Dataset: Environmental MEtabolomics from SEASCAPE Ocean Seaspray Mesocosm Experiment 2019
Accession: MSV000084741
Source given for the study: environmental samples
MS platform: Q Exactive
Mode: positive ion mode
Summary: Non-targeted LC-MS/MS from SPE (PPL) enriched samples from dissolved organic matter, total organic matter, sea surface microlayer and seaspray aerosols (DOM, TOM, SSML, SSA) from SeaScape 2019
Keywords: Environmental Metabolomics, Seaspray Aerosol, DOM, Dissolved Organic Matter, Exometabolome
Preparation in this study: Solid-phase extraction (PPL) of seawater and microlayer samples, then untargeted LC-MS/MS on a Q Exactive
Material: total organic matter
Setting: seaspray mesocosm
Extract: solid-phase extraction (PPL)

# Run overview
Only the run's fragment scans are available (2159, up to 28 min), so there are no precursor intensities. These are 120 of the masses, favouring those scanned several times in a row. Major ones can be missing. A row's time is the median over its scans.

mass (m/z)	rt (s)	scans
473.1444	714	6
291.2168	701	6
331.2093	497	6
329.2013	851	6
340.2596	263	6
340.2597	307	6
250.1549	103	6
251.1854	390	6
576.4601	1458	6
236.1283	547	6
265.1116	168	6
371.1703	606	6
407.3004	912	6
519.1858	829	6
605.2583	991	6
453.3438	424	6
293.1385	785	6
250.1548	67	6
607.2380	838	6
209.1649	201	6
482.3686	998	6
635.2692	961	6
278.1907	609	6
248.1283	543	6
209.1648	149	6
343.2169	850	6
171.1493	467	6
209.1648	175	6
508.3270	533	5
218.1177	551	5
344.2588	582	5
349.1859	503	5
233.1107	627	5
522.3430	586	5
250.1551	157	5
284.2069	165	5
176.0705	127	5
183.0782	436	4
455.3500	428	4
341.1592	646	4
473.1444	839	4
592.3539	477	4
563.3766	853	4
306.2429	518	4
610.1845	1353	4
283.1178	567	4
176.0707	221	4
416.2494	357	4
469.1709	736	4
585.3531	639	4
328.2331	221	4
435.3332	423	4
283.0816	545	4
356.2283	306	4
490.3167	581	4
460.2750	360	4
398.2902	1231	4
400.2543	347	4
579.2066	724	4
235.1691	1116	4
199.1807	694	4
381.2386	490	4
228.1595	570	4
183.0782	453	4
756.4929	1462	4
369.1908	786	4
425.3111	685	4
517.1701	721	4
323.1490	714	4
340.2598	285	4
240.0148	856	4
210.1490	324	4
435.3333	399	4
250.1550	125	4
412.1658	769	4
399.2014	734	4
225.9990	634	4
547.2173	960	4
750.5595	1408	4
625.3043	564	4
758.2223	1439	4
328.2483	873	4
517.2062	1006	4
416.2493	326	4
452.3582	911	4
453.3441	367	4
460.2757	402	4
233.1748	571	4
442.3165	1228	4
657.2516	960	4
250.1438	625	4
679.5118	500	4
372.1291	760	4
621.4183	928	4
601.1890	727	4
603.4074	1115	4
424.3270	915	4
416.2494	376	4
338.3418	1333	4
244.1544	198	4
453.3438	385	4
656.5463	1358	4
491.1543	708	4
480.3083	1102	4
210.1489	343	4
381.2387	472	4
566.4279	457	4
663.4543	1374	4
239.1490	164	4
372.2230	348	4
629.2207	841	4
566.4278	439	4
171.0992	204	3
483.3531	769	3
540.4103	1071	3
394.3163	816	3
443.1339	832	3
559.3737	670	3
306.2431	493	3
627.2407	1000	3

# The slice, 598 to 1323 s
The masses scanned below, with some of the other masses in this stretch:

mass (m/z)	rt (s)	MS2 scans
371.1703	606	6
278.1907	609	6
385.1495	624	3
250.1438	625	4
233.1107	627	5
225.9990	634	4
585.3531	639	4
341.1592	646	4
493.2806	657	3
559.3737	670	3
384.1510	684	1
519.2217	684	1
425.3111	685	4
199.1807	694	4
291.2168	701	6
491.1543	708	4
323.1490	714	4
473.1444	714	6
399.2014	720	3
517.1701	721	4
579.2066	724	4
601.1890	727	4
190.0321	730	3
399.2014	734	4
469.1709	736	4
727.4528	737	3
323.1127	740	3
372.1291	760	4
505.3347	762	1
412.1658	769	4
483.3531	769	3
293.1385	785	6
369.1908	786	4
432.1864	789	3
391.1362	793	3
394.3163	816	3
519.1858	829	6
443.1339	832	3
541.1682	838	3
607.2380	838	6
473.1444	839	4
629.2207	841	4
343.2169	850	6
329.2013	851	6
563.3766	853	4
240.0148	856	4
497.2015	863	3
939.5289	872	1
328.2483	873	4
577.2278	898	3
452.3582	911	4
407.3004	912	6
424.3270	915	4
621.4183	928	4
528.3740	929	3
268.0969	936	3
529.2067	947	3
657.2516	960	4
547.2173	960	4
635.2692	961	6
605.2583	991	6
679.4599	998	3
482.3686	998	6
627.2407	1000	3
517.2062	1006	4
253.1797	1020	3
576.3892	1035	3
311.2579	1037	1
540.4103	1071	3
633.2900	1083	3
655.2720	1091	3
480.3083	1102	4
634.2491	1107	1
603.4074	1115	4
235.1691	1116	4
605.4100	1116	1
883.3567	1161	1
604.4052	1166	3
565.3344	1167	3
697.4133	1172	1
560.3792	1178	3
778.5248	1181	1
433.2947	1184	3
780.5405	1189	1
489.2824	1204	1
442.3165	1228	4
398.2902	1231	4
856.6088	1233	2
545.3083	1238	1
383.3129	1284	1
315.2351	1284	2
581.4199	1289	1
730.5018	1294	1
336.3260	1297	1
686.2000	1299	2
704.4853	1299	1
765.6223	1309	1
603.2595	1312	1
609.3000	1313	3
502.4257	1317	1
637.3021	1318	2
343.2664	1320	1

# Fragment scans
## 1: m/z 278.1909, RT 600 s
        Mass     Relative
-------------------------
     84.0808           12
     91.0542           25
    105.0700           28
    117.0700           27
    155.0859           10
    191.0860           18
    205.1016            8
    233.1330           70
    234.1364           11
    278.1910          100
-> Level 2: Amitriptyline | C20H23N | [M+H]+ | CN(C)CCC=C1c2ccccc2CCc2ccccc21. Class: Benzenoids > Dibenzocycloheptenes.
Fragment ions: 278.1910: C20H24N+ precursor; 233.1330: C18H17+ loss of C2H7N; 205.1016: C16H13+ (*C=C1c2ccccc2CCc2ccccc21); 191.0860: C15H11+ loss of C5H13N; 155.0859: C12H11+; 117.0700: C9H9+; 105.0700: C8H9+; 91.0542: C7H7+ benzyl/tropylium; 84.0808: C5H10N+

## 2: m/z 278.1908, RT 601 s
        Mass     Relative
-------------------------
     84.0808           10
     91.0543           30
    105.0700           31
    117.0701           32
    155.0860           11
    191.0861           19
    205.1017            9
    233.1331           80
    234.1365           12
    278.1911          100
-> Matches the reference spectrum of Amitriptyline. Formula C20H23N, ion [M+H]+, structure c1ccc2c(c1)C(=CCCN(C)C)c1ccccc1CC2. (Dibenzocycloheptenes).
Fragment ions: 278.1911: C20H24N+ precursor; 233.1331: C18H17+ loss of C2H7N; 205.1017: C16H13+ (*C=C1c2ccccc2CCc2ccccc21); 191.0861: C15H11+ loss of C5H13N; 155.0860: C12H11+; 117.0701: C9H9+; 105.0700: C8H9+; 91.0543: C7H7+ benzyl/tropylium; 84.0808: C5H10N+

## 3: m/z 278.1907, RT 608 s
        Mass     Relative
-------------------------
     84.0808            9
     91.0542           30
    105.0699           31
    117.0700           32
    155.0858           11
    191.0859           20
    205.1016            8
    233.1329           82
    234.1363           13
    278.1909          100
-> C20H23N, seen as [M+H]+. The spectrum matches Amitriptyline, c1ccc2c(c1)C(=CCCN(C)C)c1ccccc1CC2 (MSI level 2). Class: Benzenoids > Dibenzocycloheptenes.
Fragment ions: 278.1909: C20H24N+ precursor; 233.1329: C18H17+ loss of C2H7N; 205.1016: C16H13+ (*C=C1c2ccccc2CCc2ccccc21); 191.0859: C15H11+ loss of C5H13N; 155.0858: C12H11+; 117.0700: C9H9+; 105.0699: C8H9+; 91.0542: C7H7+ benzyl/tropylium; 84.0808: C5H10N+

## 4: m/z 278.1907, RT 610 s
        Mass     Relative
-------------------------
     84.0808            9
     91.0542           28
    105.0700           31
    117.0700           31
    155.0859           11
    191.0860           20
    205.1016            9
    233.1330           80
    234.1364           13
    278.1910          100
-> Putatively Amitriptyline (C20H23N, [M+H]+): C(CC=C1c2ccccc2CCc2ccccc21)N(C)C. Belongs to Dibenzocycloheptenes.
Fragment ions: 278.1910: C20H24N+ precursor; 233.1330: C18H17+ loss of C2H7N; 205.1016: C16H13+ (*C=C1c2ccccc2CCc2ccccc21); 191.0860: C15H11+ loss of C5H13N; 155.0859: C12H11+; 117.0700: C9H9+; 105.0700: C8H9+; 91.0542: C7H7+ benzyl/tropylium; 84.0808: C5H10N+

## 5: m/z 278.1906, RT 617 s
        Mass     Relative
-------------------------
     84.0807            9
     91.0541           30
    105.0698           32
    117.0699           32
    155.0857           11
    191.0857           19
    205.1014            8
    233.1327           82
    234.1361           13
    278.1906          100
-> [M+H]+ of Amitriptyline (C20H23N); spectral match. CN(C)CCC=C1c2ccccc2CCc2ccccc21. (Benzenoids / Dibenzocycloheptenes).
Fragment ions: 278.1906: C20H24N+ precursor; 233.1327: C18H17+ loss of C2H7N; 205.1014: C16H13+ (*C=C1c2ccccc2CCc2ccccc21); 191.0857: C15H11+ loss of C5H13N; 155.0857: C12H11+; 117.0699: C9H9+; 105.0698: C8H9+; 91.0541: C7H7+ benzyl/tropylium; 84.0807: C5H10N+

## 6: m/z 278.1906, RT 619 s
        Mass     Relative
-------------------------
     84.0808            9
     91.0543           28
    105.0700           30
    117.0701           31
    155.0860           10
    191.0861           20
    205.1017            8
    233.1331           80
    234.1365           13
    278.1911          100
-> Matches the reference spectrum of Amitriptyline. Formula C20H23N, ion [M+H]+, structure CN(C)CCC=C1c2ccccc2CCc2ccccc21. Isomers are not excluded. Class: Dibenzocycloheptenes.
Fragment ions: 278.1911: C20H24N+ precursor; 233.1331: C18H17+ loss of C2H7N; 205.1017: C16H13+ (*C=C1c2ccccc2CCc2ccccc21); 191.0861: C15H11+ loss of C5H13N; 155.0860: C12H11+; 117.0701: C9H9+; 105.0700: C8H9+; 91.0543: C7H7+ benzyl/tropylium; 84.0808: C5H10N+

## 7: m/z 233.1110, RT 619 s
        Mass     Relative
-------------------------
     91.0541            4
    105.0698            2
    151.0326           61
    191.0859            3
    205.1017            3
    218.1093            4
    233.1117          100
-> Ion C13H17N2S+, likely [M+H]+ of C13H16N2S; structure open.
Possible structures for C13H16N2S [M+H]+ (probability): N-Cyclohexyl-1,3-benzothiazol-2-amine, c1ccc2sc(NC3CCCCC3)nc2c1: 0.32; not listed: 0.68
Fragment ions: 233.1117: C13H17N2S+ precursor; 151.0326: C7H7N2S+ loss of C6H10; 105.0698: C8H9+; 91.0541: C7H7+

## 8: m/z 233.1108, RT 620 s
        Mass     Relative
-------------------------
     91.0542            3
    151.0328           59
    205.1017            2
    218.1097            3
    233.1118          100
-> Ion C13H17N2S+, likely [M+H]+ of C13H16N2S; structure open.
Possible structures for C13H16N2S [M+H]+ (probability): N-Cyclohexyl-1,3-benzothiazol-2-amine, c1ccc2sc(NC3CCCCC3)nc2c1: 0.32; not listed: 0.68
Fragment ions: 233.1118: C13H17N2S+ precursor; 151.0328: C7H7N2S+ loss of C6H10; 91.0542: C7H7+

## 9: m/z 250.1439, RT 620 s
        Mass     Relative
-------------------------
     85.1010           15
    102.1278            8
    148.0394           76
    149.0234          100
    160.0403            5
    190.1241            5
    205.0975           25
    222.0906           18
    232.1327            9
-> Ion formula C14H20NO3+; adduct and structure open. Class: Benzene and substituted derivatives.
Fragment ions: 232.1327: C14H18NO2+ loss of H2O; 149.0234: C8H5O3+; 148.0394: C8H6NO2+; 102.1278: C6H16N+; 85.1010: C6H13+

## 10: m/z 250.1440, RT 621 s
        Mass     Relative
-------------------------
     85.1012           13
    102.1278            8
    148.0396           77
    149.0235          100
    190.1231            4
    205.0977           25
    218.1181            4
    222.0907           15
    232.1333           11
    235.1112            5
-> Ion formula C14H20NO3+; adduct and structure open. Class: Benzene and substituted derivatives.
Fragment ions: 232.1333: C14H18NO2+ loss of H2O; 190.1231: C12H16NO+ loss of C2H4O2; 149.0235: C8H5O3+; 148.0396: C8H6NO2+; 102.1278: C6H16N+; 85.1012: C6H13+

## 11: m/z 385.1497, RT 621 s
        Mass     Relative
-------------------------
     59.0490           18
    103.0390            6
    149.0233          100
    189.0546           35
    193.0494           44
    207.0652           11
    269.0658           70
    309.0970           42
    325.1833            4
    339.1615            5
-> Ion C18H25O9+, likely [M+H]+ of C18H24O9; structure open. Class: Benzene and substituted derivatives.
Fragment ions: 309.0970: C15H17O7+ loss of C3H8O2; 269.0658: C12H13O7+; 207.0652: C11H11O4+; 193.0494: C10H9O4+; 189.0546: C11H9O3+; 149.0233: C8H5O3+; 103.0390: C4H7O3+; 59.0490: C3H7O+

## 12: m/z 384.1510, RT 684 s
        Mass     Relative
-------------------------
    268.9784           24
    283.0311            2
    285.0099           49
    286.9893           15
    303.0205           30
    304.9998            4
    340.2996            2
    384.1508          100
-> Likely siloxane background ion.

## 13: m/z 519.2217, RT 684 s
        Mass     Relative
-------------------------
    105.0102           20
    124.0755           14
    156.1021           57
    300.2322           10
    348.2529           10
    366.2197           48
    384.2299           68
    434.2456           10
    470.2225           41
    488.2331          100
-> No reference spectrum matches. No formula scored well. Fragments with one fitting formula: 156.1021 C8H14NO2+, 124.0755 C7H10NO+.

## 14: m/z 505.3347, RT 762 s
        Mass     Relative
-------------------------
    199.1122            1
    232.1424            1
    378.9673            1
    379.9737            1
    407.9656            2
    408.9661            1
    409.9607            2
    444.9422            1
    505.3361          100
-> Ion formula C24H50NaO9+; adduct and structure open. Another ion of the same compound would help confirm this.

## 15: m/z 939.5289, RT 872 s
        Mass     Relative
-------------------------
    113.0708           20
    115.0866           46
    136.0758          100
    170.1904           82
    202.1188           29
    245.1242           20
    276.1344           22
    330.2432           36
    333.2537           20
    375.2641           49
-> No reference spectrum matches. No formula scored well. Fragments with one fitting formula: 170.1904 C11H24N+, 136.0758 C8H10NO+, 115.0866 C5H11N2O+, 113.0708 C5H9N2O+.

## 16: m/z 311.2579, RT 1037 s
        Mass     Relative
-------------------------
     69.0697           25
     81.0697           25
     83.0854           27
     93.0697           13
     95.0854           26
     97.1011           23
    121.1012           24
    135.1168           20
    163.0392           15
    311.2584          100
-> Ion C19H35O3+, likely [M+H-H2O]+ of C19H36O4; structure open. Class: Glycerolipids.
Fragment ions: 311.2584: C19H35O3+ precursor; 135.1168: C10H15+; 121.1012: C9H13+; 97.1011: C7H13+; 95.0854: C7H11+; 93.0697: C7H9+; 83.0854: C6H11+; 81.0697: C6H9+; 69.0697: C5H9+

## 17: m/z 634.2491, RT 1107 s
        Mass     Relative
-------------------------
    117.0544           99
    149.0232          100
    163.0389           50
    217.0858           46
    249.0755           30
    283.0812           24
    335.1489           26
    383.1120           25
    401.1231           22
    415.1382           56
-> Ion C31H40NO13+, likely [M+NH4]+ of C31H36O13; structure open.
Fragment ions: 415.1382: C22H23O8+; 401.1231: C21H21O8+; 383.1120: C21H19O7+; 335.1489: C18H23O6+; 283.0812: C13H15O7+; 249.0755: C13H13O5+; 217.0858: C13H13O3+; 163.0389: C9H7O3+; 149.0232: C8H5O3+; 117.0544: C5H9O3+

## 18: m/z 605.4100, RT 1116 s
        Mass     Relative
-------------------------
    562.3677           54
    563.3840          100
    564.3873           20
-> Tentative composition C32H59O10+. The selected precursor is its M+2 isotope peak.

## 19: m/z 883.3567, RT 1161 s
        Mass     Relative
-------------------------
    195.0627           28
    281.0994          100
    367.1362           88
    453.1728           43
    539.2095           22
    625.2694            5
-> Ion C40H60NaO20+, likely [M+Na]+ of C40H60O20; structure open.
Possible structures for C40H60O20 [M+Na]+ (probability): CC1CC(=O)OC(C)CC(=O)OC(C)CC(=O)OC(C)CC(=O)OC(C)CC(=O)OC(C)CC(=O)OC(C)CC(=O)OC(C)CC(=O)OC(C)CC(=O)OC(C)CC(=O)O1 (in silico): 0.11; not listed: 0.89
Fragment ions: 539.2095: C24H36NaO12+; 453.1728: C20H30NaO10+; 367.1362: C16H24NaO8+; 281.0994: C12H18NaO6+; 195.0627: C8H12NaO4+

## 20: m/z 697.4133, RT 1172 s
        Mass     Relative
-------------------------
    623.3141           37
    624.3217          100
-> Ion formula C35H62NaO12+; adduct and structure open. Another ion of the same compound would help confirm this.

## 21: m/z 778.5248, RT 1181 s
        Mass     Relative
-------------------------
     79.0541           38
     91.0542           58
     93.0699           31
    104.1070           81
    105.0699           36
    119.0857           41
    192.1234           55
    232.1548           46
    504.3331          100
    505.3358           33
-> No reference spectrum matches. No formula scored well. Fragments with one fitting formula: 119.0857 C9H11+, 105.0699 C8H9+, 104.1070 C5H14NO+, 93.0699 C7H9+, 91.0542 C7H7+, 79.0541 C6H7+.

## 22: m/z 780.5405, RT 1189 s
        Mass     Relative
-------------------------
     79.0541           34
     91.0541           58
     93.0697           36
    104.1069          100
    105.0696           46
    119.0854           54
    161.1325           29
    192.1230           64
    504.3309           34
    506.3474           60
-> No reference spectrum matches. No formula scored well. Fragments with one fitting formula: 161.1325 C12H17+, 119.0854 C9H11+, 105.0696 C8H9+, 104.1069 C5H14NO+, 93.0697 C7H9+, 91.0541 C7H7+, 79.0541 C6H7+.

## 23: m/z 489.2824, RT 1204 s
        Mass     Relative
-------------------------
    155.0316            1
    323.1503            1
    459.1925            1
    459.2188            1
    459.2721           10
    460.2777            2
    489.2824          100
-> Tentative composition C26H42NaO7+.
Fragment ions: 489.2824: C26H42NaO7+ precursor; 459.2721: C25H40NaO6+ loss of CH2O; 155.0316: C5H8NaO4+

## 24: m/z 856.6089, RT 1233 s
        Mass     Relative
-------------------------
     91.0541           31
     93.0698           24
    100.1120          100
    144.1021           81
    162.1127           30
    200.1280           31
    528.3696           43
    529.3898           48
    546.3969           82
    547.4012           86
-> Tentative composition C54H82NO7+.
Fragment ions: 529.3898: C33H53O5+; 528.3696: C32H50NO5+; 200.1280: C10H18NO3+; 162.1127: C7H16NO3+; 144.1021: C7H14NO2+; 100.1120: C6H14N+; 93.0698: C7H9+; 91.0541: C7H7+

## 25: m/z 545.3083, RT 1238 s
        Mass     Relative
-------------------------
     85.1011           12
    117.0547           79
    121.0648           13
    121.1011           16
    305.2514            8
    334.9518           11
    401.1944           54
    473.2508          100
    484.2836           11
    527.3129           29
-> Tentative composition C29H46NaO8+.
Fragment ions: 473.2508: C25H38NaO7+ loss of C4H8O; 401.1944: C21H30NaO6+; 121.1011: C9H13+; 121.0648: C8H9O+; 117.0547: C5H9O3+; 85.1011: C6H13+

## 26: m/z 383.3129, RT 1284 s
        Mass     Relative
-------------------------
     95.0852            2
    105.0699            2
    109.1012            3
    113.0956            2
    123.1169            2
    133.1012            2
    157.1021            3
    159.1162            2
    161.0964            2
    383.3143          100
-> Tentative composition C21H44NaO4+. Another ion of the same compound would help confirm this.

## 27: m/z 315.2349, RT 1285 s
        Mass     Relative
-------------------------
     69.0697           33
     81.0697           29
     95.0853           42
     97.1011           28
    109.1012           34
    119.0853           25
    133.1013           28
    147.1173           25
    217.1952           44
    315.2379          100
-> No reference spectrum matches. Candidate ion formulas, none certain: C18H35O2S+ 0.87. If C18H35O2S+: peaks explained: 217.1952 C16H25+, 147.1173 C11H15+, 133.1013 C10H13+, 119.0853 C9H11+, 109.1012 C8H13+, 97.1011 C7H13+, 95.0853 C7H11+, 81.0697 C6H9+, 69.0697 C5H9+.

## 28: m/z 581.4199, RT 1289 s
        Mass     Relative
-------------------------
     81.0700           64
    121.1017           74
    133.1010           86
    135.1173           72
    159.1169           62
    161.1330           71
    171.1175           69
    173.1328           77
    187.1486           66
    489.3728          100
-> Tentative composition C37H57O5+.
Fragment ions: 489.3728: C34H49O2+ loss of C3H8O3; 187.1486: C14H19+; 173.1328: C13H17+; 171.1175: C13H15+; 161.1330: C12H17+; 159.1169: C12H15+; 135.1173: C10H15+; 133.1010: C10H13+; 121.1017: C9H13+; 81.0700: C6H9+

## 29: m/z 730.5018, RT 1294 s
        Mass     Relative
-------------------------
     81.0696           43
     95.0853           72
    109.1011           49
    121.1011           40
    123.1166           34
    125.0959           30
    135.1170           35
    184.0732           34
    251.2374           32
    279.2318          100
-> Ion C39H73NO9P+, likely [M+H]+ of C39H72NO9P; structure open. Class: Glycerophospholipids.
Fragment ions: 279.2318: C18H31O2+; 251.2374: C17H31O+; 184.0732: C5H15NO4P+; 135.1170: C10H15+; 125.0959: C8H13O+; 123.1166: C9H15+; 121.1011: C9H13+; 109.1011: C8H13+; 95.0853: C7H11+; 81.0696: C6H9+

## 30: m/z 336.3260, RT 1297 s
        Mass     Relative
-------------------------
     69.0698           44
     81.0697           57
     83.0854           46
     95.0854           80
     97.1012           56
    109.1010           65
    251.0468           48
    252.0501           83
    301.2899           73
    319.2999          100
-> A weak lead: FA 22:2 amide, C22H41NO, [M+H]+.
Fragment ions: 319.2999: C22H39O+ loss of NH3; 301.2899: C22H37+ loss of H2O + NH3; 109.1010: C8H13+; 97.1012: C7H13+; 95.0854: C7H11+; 83.0854: C6H11+; 81.0697: C6H9+; 69.0698: C5H9+

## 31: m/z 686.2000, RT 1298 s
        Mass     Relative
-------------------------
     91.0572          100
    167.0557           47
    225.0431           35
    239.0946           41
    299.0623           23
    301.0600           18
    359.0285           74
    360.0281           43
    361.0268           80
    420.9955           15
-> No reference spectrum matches. No formula scored well.

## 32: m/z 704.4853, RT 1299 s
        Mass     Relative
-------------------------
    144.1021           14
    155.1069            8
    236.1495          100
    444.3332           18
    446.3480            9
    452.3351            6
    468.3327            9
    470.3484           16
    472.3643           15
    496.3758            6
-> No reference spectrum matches. No formula scored well. Fragments with one fitting formula: 155.1069 C9H15O2+, 144.1021 C7H14NO2+.

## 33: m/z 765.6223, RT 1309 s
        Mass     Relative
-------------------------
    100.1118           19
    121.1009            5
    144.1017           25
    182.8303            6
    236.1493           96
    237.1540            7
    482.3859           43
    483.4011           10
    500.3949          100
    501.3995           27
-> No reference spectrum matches. No formula scored well. Fragments with one fitting formula: 144.1017 C7H14NO2+, 121.1009 C9H13+, 100.1118 C6H14N+.

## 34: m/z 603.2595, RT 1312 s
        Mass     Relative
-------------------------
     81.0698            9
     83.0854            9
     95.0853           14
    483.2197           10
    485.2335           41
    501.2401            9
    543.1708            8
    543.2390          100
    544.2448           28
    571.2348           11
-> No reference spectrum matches. No formula scored well. Losses from the precursor: CH4O to 571.2348, C2H4O2 to 543.2390. Fragments with one fitting formula: 95.0853 C7H11+, 83.0854 C6H11+, 81.0698 C6H9+.

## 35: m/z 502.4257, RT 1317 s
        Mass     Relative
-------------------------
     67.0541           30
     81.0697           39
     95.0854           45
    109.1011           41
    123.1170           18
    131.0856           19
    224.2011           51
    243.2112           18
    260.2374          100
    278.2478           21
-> Tentative composition C32H56NO3+.
Fragment ions: 278.2478: C18H32NO+; 260.2374: C18H30N+; 243.2112: C18H27+; 224.2011: C14H26NO+; 131.0856: C10H11+; 123.1170: C9H15+; 109.1011: C8H13+; 95.0854: C7H11+; 81.0697: C6H9+; 67.0541: C5H7+

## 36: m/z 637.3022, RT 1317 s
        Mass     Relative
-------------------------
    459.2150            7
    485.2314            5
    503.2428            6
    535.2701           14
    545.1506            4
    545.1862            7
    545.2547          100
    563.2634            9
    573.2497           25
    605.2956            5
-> Ion C37H41N4O6+, likely [M+H]+ of C37H40N4O6; structure open. Class: Tetrapyrroles and derivatives. A better scan would help confirm this.
Possible structures for C37H40N4O6 [M+H]+ (probability): C=Cc1c(C)c2cc3nc(c(CC(=O)OC)c4nc(cc5[nH]c(cc1[nH]2)c(C)c5CC)C(C)=C4C(=O)OC)C(=CCC(=O)OC)C3C: 0.21; C=Cc1c(C)c2cc3nc(c(CCC(=O)OC)c4nc(cc5[nH]c(cc1[nH]2)c(C)c5CC)C(C)=C4C(=O)OC)C(CCC(=O)O)=C3C: 0.03; not listed: 0.76
Fragment ions: 573.2497: C35H33N4O4+; 563.2634: C34H35N4O4+ loss of C3H6O2; 545.2547: C34H33N4O3+ loss of C3H8O3; 535.2701: C33H35N4O3+; 485.2314: C31H33O5+

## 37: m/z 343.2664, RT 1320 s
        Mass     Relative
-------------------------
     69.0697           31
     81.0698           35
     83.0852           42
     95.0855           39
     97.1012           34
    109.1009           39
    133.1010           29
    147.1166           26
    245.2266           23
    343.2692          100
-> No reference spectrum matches. Candidate ion formulas, none certain: C20H39O2S+ 0.31. Fragments with one fitting formula: 133.1010 C10H13+, 109.1009 C8H13+, 97.1012 C7H13+, 95.0855 C7H11+, 83.0852 C6H11+, 81.0698 C6H9+, 69.0697 C5H9+.

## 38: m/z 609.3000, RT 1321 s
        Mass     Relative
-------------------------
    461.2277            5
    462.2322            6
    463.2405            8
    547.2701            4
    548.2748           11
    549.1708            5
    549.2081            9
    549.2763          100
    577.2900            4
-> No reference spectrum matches. No formula scored well.

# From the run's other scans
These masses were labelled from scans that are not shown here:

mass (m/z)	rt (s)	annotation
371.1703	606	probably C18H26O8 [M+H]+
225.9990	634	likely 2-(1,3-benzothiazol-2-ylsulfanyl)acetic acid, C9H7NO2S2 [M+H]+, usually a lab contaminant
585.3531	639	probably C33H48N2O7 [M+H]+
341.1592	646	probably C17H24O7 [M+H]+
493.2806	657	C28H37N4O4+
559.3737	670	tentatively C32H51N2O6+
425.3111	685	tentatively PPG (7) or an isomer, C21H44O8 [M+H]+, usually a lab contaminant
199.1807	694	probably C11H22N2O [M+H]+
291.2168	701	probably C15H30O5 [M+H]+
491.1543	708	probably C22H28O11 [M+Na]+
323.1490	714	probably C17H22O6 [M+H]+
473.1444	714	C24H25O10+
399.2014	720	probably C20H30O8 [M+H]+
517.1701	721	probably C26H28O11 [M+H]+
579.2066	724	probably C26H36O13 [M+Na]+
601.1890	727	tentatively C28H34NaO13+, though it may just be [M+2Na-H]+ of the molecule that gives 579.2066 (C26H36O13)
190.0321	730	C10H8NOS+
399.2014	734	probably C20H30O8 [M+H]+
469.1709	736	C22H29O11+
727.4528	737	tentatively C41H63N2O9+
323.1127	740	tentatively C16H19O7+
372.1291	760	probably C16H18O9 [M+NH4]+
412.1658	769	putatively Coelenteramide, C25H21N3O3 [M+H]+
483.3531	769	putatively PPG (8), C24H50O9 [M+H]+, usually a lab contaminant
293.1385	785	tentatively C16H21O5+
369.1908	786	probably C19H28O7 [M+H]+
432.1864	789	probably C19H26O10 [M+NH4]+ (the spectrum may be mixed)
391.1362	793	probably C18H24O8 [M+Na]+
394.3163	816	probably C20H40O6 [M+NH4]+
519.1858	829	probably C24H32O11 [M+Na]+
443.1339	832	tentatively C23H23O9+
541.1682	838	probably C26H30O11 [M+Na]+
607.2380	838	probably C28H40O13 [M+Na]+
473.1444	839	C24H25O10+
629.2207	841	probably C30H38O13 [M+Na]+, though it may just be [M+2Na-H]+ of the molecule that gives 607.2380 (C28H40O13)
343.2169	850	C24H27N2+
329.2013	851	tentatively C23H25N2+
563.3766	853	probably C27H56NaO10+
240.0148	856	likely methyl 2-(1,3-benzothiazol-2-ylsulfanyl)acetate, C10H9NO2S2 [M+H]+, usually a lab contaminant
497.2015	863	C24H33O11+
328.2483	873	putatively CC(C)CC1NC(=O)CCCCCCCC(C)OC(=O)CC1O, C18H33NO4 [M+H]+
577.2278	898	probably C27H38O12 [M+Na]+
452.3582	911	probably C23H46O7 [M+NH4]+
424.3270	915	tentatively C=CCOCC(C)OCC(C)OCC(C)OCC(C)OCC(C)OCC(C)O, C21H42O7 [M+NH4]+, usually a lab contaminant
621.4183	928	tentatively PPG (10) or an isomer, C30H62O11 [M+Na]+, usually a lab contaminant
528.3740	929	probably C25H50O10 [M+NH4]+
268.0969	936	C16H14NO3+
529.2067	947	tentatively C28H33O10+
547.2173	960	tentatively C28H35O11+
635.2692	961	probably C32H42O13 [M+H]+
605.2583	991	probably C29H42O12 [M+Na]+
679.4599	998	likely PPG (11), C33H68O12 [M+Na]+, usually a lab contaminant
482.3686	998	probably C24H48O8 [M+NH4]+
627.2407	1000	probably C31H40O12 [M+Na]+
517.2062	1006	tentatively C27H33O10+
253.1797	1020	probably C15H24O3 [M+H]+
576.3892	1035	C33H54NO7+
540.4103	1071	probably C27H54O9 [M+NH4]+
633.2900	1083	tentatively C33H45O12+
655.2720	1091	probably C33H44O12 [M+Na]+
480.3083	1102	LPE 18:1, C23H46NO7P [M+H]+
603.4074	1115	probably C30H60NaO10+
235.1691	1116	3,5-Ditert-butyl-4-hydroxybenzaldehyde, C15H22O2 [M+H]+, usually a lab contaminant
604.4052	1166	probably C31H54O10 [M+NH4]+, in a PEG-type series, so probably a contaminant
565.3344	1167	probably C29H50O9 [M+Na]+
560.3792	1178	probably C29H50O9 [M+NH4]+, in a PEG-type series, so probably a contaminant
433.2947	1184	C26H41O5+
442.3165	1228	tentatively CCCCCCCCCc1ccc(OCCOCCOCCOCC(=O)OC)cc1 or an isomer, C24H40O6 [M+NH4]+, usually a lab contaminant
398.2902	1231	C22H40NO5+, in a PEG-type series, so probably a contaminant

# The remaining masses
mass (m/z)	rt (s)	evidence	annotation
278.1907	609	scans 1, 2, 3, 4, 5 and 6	putatively Amitriptyline, C20H23N [M+H]+
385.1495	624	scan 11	probably C18H24O9 [M+H]+
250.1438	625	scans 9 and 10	C14H20NO3+
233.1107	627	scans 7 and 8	probably C13H16N2S [M+H]+
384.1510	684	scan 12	probably a siloxane background ion
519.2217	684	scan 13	no label
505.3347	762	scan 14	probably C24H50NaO9+
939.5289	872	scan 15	no label
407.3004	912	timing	probably [M+H]+ of the molecule that gives 424.3270 (tentatively C=CCOCC(C)OCC(C)OCC(C)OCC(C)OCC(C)OCC(C)O), usually a lab contaminant
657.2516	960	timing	probably [M+Na]+ of the molecule that gives 635.2692 (C32H42O13)
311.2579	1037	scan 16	probably C19H36O4 [M+H-H2O]+
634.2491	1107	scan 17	probably C31H36O13 [M+NH4]+
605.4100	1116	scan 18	perhaps an isotope peak of C32H59O10+
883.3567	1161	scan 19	probably C40H60O20 [M+Na]+
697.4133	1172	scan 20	probably C35H62NaO12+
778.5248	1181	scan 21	no label
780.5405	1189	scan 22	no label
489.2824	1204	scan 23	tentatively C26H42NaO7+
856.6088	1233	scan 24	tentatively C54H82NO7+
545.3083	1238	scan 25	tentatively C29H46NaO8+
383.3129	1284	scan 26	tentatively C21H44NaO4+
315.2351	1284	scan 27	no label
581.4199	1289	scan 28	tentatively C37H57O5+
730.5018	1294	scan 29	probably C39H72NO9P [M+H]+
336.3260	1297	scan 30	tentatively FA 22:2 amide, C22H41NO [M+H]+, usually a lab contaminant
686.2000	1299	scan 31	no label
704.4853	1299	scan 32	no label
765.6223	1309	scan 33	no label
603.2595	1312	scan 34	no label
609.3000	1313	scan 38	no label
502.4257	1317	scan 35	tentatively C32H56NO3+
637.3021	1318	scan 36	probably C37H40N4O6 [M+H]+
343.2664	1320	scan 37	no label

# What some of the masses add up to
- At 915 s, 2 masses probably come from one molecule, tentatively C=CCOCC(C)OCC(C)OCC(C)OCC(C)OCC(C)OCC(C)O (C21H42O7), usually a lab contaminant: 424.3270 [M+NH4]+ and 407.3004 [M+H]+.
- At 961 s, 2 masses probably come from one molecule, C32H42O13: 635.2692 [M+H]+ and 657.2516 [M+Na]+.